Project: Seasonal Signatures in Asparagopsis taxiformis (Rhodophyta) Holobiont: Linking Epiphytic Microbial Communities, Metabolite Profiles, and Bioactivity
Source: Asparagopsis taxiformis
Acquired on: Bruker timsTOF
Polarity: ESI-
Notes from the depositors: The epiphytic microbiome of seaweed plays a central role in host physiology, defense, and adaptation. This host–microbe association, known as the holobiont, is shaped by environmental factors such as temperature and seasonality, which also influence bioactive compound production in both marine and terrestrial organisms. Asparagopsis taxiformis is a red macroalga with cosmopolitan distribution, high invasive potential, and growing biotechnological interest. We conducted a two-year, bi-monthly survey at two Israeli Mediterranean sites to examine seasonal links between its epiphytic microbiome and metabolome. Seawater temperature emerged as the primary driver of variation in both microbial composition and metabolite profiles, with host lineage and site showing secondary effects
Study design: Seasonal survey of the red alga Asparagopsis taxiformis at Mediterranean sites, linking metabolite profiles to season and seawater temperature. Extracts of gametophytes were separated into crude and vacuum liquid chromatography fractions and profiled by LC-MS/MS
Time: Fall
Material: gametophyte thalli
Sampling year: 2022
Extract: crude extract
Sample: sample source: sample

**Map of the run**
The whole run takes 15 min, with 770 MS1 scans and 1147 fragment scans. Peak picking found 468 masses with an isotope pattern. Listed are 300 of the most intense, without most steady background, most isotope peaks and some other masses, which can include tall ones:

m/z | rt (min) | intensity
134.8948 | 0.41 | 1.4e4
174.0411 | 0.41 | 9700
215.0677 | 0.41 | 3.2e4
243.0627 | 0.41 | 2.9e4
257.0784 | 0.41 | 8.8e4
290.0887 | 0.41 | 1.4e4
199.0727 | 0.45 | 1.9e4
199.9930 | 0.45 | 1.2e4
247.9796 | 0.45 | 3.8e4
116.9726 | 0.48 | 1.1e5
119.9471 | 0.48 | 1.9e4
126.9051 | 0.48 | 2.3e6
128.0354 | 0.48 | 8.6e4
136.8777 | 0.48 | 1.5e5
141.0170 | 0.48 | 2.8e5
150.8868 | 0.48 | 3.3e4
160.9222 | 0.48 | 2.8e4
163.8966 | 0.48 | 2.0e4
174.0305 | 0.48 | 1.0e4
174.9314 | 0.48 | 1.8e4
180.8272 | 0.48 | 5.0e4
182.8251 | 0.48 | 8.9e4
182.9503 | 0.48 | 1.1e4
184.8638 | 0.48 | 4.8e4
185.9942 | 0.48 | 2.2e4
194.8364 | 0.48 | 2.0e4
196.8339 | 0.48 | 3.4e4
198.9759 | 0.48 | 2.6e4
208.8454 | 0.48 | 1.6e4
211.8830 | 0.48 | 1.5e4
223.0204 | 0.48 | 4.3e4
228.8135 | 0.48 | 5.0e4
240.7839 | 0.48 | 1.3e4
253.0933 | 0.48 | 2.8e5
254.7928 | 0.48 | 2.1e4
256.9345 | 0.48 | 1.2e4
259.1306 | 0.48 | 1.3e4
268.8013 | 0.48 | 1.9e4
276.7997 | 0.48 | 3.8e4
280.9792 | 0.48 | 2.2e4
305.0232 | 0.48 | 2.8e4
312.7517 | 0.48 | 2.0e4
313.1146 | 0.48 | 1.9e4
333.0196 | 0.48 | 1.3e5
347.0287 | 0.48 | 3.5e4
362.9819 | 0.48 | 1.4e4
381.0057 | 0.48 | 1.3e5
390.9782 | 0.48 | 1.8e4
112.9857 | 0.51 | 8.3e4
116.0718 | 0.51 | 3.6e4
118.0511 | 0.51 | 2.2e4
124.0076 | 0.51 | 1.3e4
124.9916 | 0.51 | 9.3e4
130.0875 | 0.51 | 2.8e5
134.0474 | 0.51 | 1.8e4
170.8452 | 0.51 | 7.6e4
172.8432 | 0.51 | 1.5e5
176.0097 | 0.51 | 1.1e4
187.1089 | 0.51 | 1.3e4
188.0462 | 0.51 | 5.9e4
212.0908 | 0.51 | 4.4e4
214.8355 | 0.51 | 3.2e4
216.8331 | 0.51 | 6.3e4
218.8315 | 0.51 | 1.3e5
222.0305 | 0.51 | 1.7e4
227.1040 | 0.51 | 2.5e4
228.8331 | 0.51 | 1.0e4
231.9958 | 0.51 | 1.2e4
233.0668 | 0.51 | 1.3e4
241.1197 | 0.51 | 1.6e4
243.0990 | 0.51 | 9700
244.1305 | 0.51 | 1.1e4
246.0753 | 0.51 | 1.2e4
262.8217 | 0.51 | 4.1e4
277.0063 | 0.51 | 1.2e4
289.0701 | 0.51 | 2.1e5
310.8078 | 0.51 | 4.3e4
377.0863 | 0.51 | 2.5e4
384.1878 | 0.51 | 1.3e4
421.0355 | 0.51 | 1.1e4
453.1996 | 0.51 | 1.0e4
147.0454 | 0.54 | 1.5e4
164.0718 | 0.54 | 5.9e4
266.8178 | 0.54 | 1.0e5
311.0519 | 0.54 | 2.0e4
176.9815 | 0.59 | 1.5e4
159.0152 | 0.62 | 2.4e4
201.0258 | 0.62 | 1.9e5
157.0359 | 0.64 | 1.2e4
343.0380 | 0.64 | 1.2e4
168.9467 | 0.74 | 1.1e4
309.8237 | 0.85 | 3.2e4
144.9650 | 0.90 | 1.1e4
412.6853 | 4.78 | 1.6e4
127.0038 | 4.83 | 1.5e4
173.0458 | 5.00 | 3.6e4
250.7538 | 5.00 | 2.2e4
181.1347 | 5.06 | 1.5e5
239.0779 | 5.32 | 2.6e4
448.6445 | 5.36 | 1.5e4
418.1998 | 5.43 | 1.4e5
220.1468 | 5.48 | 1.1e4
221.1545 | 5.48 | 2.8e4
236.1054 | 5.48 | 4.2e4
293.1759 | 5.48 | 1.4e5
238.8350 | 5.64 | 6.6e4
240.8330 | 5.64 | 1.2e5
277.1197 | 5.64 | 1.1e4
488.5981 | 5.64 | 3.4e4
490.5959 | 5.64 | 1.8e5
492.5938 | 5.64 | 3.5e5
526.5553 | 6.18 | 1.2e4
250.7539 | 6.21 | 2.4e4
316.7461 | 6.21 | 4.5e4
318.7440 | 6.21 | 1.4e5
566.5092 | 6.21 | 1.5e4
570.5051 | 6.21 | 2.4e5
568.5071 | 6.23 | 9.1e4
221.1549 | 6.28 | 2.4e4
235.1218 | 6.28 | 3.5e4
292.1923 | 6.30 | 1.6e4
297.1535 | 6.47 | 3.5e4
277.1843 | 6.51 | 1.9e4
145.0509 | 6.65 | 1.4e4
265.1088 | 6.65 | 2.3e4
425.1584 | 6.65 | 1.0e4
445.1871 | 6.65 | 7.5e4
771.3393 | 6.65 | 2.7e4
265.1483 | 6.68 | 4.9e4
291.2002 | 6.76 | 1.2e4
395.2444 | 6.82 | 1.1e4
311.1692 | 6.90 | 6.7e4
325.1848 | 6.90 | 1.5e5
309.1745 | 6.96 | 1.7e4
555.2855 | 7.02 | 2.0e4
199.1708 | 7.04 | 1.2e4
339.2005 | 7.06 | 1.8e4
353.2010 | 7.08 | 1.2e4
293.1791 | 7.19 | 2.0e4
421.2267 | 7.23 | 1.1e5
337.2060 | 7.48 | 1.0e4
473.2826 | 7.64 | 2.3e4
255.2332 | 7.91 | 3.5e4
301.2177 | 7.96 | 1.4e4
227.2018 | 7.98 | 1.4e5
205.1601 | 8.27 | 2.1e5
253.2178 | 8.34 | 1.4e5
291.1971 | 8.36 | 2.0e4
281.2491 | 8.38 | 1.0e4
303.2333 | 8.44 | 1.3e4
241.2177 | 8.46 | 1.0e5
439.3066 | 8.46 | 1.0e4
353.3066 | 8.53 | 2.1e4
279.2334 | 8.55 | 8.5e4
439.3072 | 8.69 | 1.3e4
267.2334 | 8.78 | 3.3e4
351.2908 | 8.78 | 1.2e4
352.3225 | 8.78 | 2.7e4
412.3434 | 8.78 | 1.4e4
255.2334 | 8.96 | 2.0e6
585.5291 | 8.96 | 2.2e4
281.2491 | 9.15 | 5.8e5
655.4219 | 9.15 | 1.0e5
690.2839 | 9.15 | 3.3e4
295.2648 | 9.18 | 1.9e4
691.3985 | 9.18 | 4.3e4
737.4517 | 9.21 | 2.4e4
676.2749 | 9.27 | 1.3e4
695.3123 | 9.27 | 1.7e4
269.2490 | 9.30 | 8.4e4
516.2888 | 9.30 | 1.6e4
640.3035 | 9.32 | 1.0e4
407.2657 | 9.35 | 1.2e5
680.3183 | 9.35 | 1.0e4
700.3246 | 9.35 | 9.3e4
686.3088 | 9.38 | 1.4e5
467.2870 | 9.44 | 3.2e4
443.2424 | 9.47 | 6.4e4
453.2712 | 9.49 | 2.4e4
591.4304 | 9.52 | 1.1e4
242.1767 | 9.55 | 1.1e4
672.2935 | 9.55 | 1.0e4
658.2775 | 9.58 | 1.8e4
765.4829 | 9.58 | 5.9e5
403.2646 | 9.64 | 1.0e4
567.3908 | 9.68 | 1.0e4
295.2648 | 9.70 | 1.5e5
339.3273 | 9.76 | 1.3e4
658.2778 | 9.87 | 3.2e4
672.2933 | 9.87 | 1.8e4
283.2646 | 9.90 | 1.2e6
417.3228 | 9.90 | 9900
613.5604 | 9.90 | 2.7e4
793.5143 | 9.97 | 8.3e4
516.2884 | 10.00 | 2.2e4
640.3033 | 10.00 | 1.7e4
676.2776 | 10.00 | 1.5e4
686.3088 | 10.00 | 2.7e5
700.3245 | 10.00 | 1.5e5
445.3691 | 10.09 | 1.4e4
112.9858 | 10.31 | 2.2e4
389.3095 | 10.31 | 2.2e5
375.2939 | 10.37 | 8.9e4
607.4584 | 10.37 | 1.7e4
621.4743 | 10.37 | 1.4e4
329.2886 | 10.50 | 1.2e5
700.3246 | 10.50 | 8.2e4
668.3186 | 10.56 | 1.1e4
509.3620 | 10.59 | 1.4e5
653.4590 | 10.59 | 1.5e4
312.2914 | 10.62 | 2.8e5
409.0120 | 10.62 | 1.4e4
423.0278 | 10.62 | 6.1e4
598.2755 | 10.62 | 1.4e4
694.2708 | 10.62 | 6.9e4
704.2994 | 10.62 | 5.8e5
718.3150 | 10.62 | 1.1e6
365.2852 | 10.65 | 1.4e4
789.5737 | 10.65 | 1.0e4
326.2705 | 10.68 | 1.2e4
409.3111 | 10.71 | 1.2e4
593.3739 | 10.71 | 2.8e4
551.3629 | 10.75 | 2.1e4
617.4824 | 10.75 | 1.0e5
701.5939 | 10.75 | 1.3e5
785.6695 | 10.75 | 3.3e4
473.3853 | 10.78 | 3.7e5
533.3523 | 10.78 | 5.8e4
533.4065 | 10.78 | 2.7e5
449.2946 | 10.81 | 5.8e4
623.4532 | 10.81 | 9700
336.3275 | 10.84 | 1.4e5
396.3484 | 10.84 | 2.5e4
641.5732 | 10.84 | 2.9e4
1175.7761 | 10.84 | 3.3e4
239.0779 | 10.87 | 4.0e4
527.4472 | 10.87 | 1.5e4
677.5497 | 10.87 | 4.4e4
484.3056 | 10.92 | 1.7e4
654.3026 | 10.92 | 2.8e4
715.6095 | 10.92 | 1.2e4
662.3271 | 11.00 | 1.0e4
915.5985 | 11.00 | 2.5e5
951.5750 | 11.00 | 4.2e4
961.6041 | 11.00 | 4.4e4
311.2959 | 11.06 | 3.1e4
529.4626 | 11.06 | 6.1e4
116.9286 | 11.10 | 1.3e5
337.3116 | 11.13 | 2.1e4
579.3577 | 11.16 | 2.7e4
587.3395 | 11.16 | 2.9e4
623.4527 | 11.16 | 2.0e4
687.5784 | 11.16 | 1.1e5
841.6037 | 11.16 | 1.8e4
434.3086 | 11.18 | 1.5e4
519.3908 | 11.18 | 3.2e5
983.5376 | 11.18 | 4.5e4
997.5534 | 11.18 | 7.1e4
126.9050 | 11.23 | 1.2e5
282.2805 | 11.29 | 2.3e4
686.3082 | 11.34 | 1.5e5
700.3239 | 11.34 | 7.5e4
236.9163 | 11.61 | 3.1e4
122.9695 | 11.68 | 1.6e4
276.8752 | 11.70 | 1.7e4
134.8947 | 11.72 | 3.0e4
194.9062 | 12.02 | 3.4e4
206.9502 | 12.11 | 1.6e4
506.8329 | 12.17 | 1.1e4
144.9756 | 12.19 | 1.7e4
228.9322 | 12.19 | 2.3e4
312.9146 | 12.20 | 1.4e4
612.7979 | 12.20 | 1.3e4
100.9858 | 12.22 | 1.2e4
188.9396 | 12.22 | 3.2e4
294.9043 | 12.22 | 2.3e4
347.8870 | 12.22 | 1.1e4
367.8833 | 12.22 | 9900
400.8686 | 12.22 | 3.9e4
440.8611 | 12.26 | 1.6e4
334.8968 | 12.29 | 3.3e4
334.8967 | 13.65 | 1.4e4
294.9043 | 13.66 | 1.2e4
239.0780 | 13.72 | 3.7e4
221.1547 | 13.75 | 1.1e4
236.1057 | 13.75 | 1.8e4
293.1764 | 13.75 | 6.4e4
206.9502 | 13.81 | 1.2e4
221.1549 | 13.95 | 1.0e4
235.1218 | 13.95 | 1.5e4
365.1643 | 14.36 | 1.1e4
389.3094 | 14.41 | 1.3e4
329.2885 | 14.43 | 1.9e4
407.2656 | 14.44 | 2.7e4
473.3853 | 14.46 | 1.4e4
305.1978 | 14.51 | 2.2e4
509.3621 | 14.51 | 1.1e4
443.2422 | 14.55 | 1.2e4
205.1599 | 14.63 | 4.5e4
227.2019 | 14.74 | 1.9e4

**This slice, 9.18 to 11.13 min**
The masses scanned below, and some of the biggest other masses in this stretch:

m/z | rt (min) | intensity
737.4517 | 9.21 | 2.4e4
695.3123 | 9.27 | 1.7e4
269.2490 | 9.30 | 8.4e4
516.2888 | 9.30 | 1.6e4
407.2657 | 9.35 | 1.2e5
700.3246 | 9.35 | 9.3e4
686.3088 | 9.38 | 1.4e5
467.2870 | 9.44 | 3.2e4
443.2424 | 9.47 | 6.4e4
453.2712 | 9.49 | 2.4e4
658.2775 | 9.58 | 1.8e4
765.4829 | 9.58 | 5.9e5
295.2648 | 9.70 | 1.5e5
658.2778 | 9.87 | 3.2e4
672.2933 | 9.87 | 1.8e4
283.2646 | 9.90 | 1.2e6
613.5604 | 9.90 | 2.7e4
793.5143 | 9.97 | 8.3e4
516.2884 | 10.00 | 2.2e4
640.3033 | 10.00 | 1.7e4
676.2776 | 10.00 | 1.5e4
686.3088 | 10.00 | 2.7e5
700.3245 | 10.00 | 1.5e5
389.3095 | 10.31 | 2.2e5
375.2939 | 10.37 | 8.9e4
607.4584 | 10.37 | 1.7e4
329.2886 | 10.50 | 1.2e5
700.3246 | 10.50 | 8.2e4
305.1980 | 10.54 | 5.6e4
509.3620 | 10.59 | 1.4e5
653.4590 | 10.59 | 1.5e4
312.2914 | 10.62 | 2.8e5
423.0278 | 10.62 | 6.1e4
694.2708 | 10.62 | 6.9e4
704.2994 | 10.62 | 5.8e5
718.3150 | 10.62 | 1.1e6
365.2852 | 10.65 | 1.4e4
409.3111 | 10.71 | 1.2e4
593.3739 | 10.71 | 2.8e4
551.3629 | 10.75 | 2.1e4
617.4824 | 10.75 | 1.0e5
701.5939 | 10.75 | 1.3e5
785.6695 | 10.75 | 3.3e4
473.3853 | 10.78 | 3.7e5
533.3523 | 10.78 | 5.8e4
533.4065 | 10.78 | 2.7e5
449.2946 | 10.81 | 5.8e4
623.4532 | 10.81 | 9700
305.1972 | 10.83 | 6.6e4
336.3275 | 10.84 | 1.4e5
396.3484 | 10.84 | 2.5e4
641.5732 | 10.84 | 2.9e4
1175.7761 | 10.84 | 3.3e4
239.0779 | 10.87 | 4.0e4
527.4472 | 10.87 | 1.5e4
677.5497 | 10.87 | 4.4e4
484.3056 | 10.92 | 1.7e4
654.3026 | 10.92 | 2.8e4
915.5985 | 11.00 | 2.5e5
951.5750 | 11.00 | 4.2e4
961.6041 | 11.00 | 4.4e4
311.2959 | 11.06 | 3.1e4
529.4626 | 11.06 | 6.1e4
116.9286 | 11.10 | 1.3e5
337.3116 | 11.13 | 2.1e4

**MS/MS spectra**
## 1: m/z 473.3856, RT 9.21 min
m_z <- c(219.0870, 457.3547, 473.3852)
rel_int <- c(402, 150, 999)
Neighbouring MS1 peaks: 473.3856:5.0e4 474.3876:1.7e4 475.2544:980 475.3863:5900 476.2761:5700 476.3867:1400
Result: Tentative composition C27H53O6-. Another ion of the same compound would help confirm this.

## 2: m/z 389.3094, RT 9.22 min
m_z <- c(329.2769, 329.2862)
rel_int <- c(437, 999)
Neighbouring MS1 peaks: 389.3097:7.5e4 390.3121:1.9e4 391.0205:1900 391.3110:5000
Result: Tentative composition C22H45O3S-. Another ion of the same compound would help confirm this.

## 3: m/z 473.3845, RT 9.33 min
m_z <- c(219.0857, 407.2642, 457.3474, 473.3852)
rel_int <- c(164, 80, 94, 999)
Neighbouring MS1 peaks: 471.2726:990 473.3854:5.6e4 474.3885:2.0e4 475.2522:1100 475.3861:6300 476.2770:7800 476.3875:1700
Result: Tentative composition C27H53O6-. Another ion of the same compound would help confirm this.

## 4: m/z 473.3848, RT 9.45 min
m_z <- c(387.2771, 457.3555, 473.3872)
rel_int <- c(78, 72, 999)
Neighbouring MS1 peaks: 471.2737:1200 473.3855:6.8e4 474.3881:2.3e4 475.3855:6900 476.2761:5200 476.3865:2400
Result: Tentative composition C27H53O6-. Another ion of the same compound would help confirm this.

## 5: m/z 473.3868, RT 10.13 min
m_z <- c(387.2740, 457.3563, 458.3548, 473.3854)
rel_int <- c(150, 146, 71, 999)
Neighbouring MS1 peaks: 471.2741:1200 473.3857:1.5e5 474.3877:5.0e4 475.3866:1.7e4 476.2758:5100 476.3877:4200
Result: Tentative composition C27H53O6-. Another ion of the same compound would help confirm this.

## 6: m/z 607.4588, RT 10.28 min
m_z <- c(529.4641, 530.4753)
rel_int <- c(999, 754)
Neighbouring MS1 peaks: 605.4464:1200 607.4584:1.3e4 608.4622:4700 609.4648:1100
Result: Ion C36H63O7-, likely [M+HCOO]- of C35H62O5; structure open. This scan alone may not settle the call.

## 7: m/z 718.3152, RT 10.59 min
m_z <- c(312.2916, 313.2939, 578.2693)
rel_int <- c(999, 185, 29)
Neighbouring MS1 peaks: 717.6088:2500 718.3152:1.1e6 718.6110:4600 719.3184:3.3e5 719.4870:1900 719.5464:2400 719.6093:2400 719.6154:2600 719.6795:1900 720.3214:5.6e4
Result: Formula only (level 4): C38H44F3N7O2S, [M-H]-.

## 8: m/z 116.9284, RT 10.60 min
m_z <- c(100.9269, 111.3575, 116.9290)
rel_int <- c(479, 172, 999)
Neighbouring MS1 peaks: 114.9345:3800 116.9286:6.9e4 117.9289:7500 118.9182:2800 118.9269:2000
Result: Reads as inorganic or metal-containing ion. This scan alone may not settle the call.

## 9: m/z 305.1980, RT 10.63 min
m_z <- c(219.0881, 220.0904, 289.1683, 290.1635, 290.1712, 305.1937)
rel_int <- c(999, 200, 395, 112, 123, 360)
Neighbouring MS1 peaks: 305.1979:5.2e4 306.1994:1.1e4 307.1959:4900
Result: Candidate ion formulas, none certain: C16H25N4O2- 0.34. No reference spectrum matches.

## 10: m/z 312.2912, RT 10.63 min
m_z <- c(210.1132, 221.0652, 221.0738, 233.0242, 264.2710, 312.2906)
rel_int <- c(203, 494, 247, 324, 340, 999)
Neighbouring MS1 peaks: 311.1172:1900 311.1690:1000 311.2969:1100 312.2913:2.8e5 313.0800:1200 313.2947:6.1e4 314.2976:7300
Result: Tentative composition C19H38NO2-.

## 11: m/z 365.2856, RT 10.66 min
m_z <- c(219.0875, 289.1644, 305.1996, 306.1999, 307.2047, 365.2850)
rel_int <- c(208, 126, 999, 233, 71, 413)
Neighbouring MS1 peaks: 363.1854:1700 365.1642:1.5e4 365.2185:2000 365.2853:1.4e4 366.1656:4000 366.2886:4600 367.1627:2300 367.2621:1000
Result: Tentative composition C26H37O-. Another ion of the same compound would help confirm this. Some main peaks are unassigned, so the spectrum may be mixed. The spectrum may be mixed.

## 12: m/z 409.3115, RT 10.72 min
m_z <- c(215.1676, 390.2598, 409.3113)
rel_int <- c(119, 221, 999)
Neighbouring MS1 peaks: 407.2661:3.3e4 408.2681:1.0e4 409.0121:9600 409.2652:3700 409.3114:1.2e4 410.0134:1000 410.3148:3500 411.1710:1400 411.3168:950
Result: Composition C28H41O2-; not identified further. This scan alone may not settle the call. The spectrum may be mixed.

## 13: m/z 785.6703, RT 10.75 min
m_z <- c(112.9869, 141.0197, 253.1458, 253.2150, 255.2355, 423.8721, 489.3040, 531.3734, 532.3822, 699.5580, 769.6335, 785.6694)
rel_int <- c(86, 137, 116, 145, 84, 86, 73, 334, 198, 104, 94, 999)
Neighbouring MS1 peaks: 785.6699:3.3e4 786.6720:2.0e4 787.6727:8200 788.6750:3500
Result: Tentative composition C50H89O6-. This scan alone may not settle the call.

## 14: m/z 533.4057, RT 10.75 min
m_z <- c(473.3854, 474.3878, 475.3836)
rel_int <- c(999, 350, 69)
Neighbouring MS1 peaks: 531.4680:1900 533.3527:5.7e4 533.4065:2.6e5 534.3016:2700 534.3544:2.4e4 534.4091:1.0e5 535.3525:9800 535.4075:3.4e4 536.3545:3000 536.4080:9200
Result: Losses from the precursor: C2H4O2 to 473.3854. Tentative composition C29H57O8-. Another ion of the same compound would help confirm this.

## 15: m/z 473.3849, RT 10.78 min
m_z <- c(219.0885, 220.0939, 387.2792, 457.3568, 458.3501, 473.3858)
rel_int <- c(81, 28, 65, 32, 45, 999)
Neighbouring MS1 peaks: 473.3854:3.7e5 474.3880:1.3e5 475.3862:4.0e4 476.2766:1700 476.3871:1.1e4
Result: Elutes with scan 14, whose fragments include this mass, so it may be a piece formed before the scan. From this scan alone: Composition C27H53O6-; not identified further. This scan alone may not settle the call.

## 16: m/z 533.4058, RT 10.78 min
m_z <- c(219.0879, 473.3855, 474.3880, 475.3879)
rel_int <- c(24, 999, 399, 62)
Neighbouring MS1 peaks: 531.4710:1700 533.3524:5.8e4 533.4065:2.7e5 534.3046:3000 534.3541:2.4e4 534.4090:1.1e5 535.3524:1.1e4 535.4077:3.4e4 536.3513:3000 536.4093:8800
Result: Losses from the precursor: C2H4O2 to 473.3855. Tentative composition C29H57O8-. Another ion of the same compound would help confirm this.

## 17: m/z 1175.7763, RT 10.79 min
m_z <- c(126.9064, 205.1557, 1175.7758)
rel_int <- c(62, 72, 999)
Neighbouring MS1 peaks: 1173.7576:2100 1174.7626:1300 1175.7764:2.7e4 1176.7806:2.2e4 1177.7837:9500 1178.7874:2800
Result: Tentative composition C66H112O15P-. This scan alone may not settle the call.

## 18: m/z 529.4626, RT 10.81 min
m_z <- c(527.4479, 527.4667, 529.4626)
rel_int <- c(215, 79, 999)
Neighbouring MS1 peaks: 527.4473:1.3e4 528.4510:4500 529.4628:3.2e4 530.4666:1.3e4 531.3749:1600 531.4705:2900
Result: Composition C35H61O3-; not identified further. This scan alone may not settle the call.

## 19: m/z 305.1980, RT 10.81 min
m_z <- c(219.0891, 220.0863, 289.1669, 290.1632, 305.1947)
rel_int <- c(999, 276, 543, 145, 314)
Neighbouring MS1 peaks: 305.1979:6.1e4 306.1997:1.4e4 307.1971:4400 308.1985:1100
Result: Tentative composition C15H29O6-. This scan alone may not settle the call.

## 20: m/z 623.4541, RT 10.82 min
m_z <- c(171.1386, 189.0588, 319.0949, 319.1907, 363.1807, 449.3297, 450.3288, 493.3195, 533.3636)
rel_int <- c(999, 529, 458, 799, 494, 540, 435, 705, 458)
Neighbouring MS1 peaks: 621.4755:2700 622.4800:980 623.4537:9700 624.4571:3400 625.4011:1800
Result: Tentative composition C36H63O8-. This scan alone may not settle the call.

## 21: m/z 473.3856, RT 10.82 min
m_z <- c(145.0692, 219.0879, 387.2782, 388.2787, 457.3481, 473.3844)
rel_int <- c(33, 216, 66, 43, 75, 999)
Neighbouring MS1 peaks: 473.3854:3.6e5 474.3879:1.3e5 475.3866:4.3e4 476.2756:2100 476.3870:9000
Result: Elutes with scan 14, whose fragments include this mass, so it may be a piece formed before the scan. Going by this scan only: Tentative composition C27H53O6-. Another ion of the same compound would help confirm this.

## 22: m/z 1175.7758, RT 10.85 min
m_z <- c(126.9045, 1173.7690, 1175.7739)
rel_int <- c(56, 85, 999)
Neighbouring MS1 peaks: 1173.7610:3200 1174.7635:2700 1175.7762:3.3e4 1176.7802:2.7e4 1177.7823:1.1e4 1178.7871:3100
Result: Tentative composition C66H112O15P-. This scan alone may not settle the call.

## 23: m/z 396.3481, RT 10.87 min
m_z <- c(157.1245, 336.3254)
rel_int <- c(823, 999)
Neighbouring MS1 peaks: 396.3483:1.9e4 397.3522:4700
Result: Tentative composition C24H46NO3-. This scan alone may not settle the call.

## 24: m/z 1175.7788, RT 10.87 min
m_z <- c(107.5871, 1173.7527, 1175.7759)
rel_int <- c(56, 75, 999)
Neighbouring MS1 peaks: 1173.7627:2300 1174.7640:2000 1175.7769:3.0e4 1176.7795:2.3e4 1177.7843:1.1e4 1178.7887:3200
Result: Composition C73H107O12-; not identified further. This scan alone may not settle the call.

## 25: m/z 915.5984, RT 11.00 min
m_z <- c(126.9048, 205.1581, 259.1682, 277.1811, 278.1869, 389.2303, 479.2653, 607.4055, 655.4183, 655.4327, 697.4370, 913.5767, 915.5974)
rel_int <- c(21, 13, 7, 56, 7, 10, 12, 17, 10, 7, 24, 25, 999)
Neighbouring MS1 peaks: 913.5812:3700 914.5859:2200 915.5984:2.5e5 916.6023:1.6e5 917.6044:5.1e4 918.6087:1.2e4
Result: Tentative composition C56H83O10-. This scan alone may not settle the call.

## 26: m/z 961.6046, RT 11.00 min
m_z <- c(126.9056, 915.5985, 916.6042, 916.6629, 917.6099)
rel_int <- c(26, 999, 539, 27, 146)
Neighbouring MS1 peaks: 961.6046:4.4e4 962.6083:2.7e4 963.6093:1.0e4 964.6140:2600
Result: Comes out with scan 25, and the two masses fit one molecule, C56H84O10, as [M-H]- there and [M+HCOO]- here. Without that clue: Losses from the precursor: CH2O2 to 915.5985. Tentative composition C50H90O15P-.

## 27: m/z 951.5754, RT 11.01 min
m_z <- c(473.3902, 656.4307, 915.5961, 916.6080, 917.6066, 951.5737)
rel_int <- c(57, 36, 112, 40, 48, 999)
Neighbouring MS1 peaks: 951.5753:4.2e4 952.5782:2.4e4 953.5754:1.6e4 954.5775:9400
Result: Comes out with scan 25, and the two masses fit one molecule, C56H84O10, as [M-H]- there and [M+Cl]- here. Losses from the precursor: HCl to 915.5961. Tentatively CC(C)(C)c1cc(CCC(=O)OCC(CO)(COC(=O)CCc2cc(C(C)(C)C)c(O)c(C(C)(C)C)c2)COC(=O)CCc2cc(C(C)(C)C)c(O)c(C(C)(C)C)c2)cc(C(C)(C)C)c1O (C56H84O10, [M+Cl]-). Another ion of the same compound would help confirm this.

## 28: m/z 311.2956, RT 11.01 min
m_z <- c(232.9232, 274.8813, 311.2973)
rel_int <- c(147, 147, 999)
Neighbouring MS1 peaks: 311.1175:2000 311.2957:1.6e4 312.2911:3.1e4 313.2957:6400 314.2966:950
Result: Composition C20H39O2-; not identified further.

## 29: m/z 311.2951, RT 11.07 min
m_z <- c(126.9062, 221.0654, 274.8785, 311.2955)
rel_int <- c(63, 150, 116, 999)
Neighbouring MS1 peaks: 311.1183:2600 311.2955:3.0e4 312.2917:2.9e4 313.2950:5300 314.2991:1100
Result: Composition C20H39O2-; not identified further. This scan alone may not settle the call.

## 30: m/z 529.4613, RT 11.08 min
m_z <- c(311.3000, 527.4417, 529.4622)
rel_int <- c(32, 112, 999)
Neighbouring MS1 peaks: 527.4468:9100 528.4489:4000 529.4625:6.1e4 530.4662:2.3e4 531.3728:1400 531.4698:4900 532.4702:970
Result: Tentative composition C35H61O3-. This scan alone may not settle the call.

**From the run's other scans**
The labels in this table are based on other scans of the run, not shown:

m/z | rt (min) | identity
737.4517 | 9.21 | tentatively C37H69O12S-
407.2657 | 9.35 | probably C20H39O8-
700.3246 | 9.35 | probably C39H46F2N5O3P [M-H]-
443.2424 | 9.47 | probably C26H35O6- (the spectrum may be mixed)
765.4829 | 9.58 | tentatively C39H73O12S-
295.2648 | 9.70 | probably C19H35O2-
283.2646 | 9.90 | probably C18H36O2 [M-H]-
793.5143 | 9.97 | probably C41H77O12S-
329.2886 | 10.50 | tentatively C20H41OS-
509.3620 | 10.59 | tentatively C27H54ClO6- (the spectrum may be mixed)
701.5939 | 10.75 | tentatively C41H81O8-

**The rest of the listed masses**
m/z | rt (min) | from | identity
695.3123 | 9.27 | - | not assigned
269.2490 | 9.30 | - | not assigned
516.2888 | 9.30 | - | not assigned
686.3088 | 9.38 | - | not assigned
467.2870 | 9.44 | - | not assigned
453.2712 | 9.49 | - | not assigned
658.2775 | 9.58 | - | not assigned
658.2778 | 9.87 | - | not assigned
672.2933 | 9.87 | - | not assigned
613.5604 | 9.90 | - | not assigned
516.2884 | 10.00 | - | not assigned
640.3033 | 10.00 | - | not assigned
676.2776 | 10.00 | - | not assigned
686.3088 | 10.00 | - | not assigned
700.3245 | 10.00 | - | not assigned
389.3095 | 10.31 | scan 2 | tentatively C22H45O3S-
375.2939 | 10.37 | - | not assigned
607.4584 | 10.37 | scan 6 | probably C35H62O5 [M+HCOO]-
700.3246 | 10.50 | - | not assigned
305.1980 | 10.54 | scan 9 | not assigned
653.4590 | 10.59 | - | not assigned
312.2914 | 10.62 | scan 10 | tentatively C19H38NO2-
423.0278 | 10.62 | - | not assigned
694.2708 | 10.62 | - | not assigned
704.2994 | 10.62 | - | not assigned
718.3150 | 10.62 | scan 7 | probably C38H44F3N7O2S [M-H]-
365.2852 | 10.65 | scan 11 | tentatively C26H37O- (the spectrum may be mixed)
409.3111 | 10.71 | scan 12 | probably C28H41O2- (the spectrum may be mixed)
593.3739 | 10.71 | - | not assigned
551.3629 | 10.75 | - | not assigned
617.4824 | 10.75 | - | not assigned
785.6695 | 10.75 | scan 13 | tentatively C50H89O6-
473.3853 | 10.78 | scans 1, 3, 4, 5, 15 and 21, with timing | C27H53O6-, probably an in-source fragment of the molecule that gives 533.4065 (tentatively C29H57O8-)
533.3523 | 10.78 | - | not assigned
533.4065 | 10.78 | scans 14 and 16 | tentatively C29H57O8-
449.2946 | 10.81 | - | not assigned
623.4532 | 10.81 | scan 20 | tentatively C36H63O8-
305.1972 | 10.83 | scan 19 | tentatively C15H29O6-
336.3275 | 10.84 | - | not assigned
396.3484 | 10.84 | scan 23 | tentatively C24H46NO3-
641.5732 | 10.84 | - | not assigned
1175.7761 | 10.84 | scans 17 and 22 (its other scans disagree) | tentatively C66H112O15P-
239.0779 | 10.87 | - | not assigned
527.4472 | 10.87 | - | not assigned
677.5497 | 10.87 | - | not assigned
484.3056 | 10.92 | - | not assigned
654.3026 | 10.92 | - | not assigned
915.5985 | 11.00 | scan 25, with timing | probably [M-H]- of the molecule that gives 951.5750 (C56H84O10), usually a lab contaminant
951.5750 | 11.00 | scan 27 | tentatively CC(C)(C)c1cc(CCC(=O)OCC(CO)(COC(=O)CCc2cc(C(C)(C)C)c(O)c(C(C)(C)C)c2)COC(=O)CCc2cc(C(C)(C)C)c(O)c(C(C)(C)C)c2)cc(C(C)(C)C)c1O, C56H84O10 [M+Cl]-, usually a lab contaminant
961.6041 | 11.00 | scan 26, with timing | tentatively C50H90O15P-, though it may just be [M+HCOO]- of the molecule that gives 951.5750 (C56H84O10), usually a lab contaminant
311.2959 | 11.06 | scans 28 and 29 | probably C20H39O2-
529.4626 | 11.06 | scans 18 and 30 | probably C35H61O3-
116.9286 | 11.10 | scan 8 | probably an inorganic or metal-containing ion
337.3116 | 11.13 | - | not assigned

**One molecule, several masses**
- At 11.00 min, 2 masses probably come from one molecule, tentatively CC(C)(C)c1cc(CCC(=O)OCC(CO)(COC(=O)CCc2cc(C(C)(C)C)c(O)c(C(C)(C)C)c2)COC(=O)CCc2cc(C(C)(C)C)c(O)c(C(C)(C)C)c2)cc(C(C)(C)C)c1O (C56H84O10), usually a lab contaminant: 951.5750 [M+Cl]- and 915.5985 [M-H]-.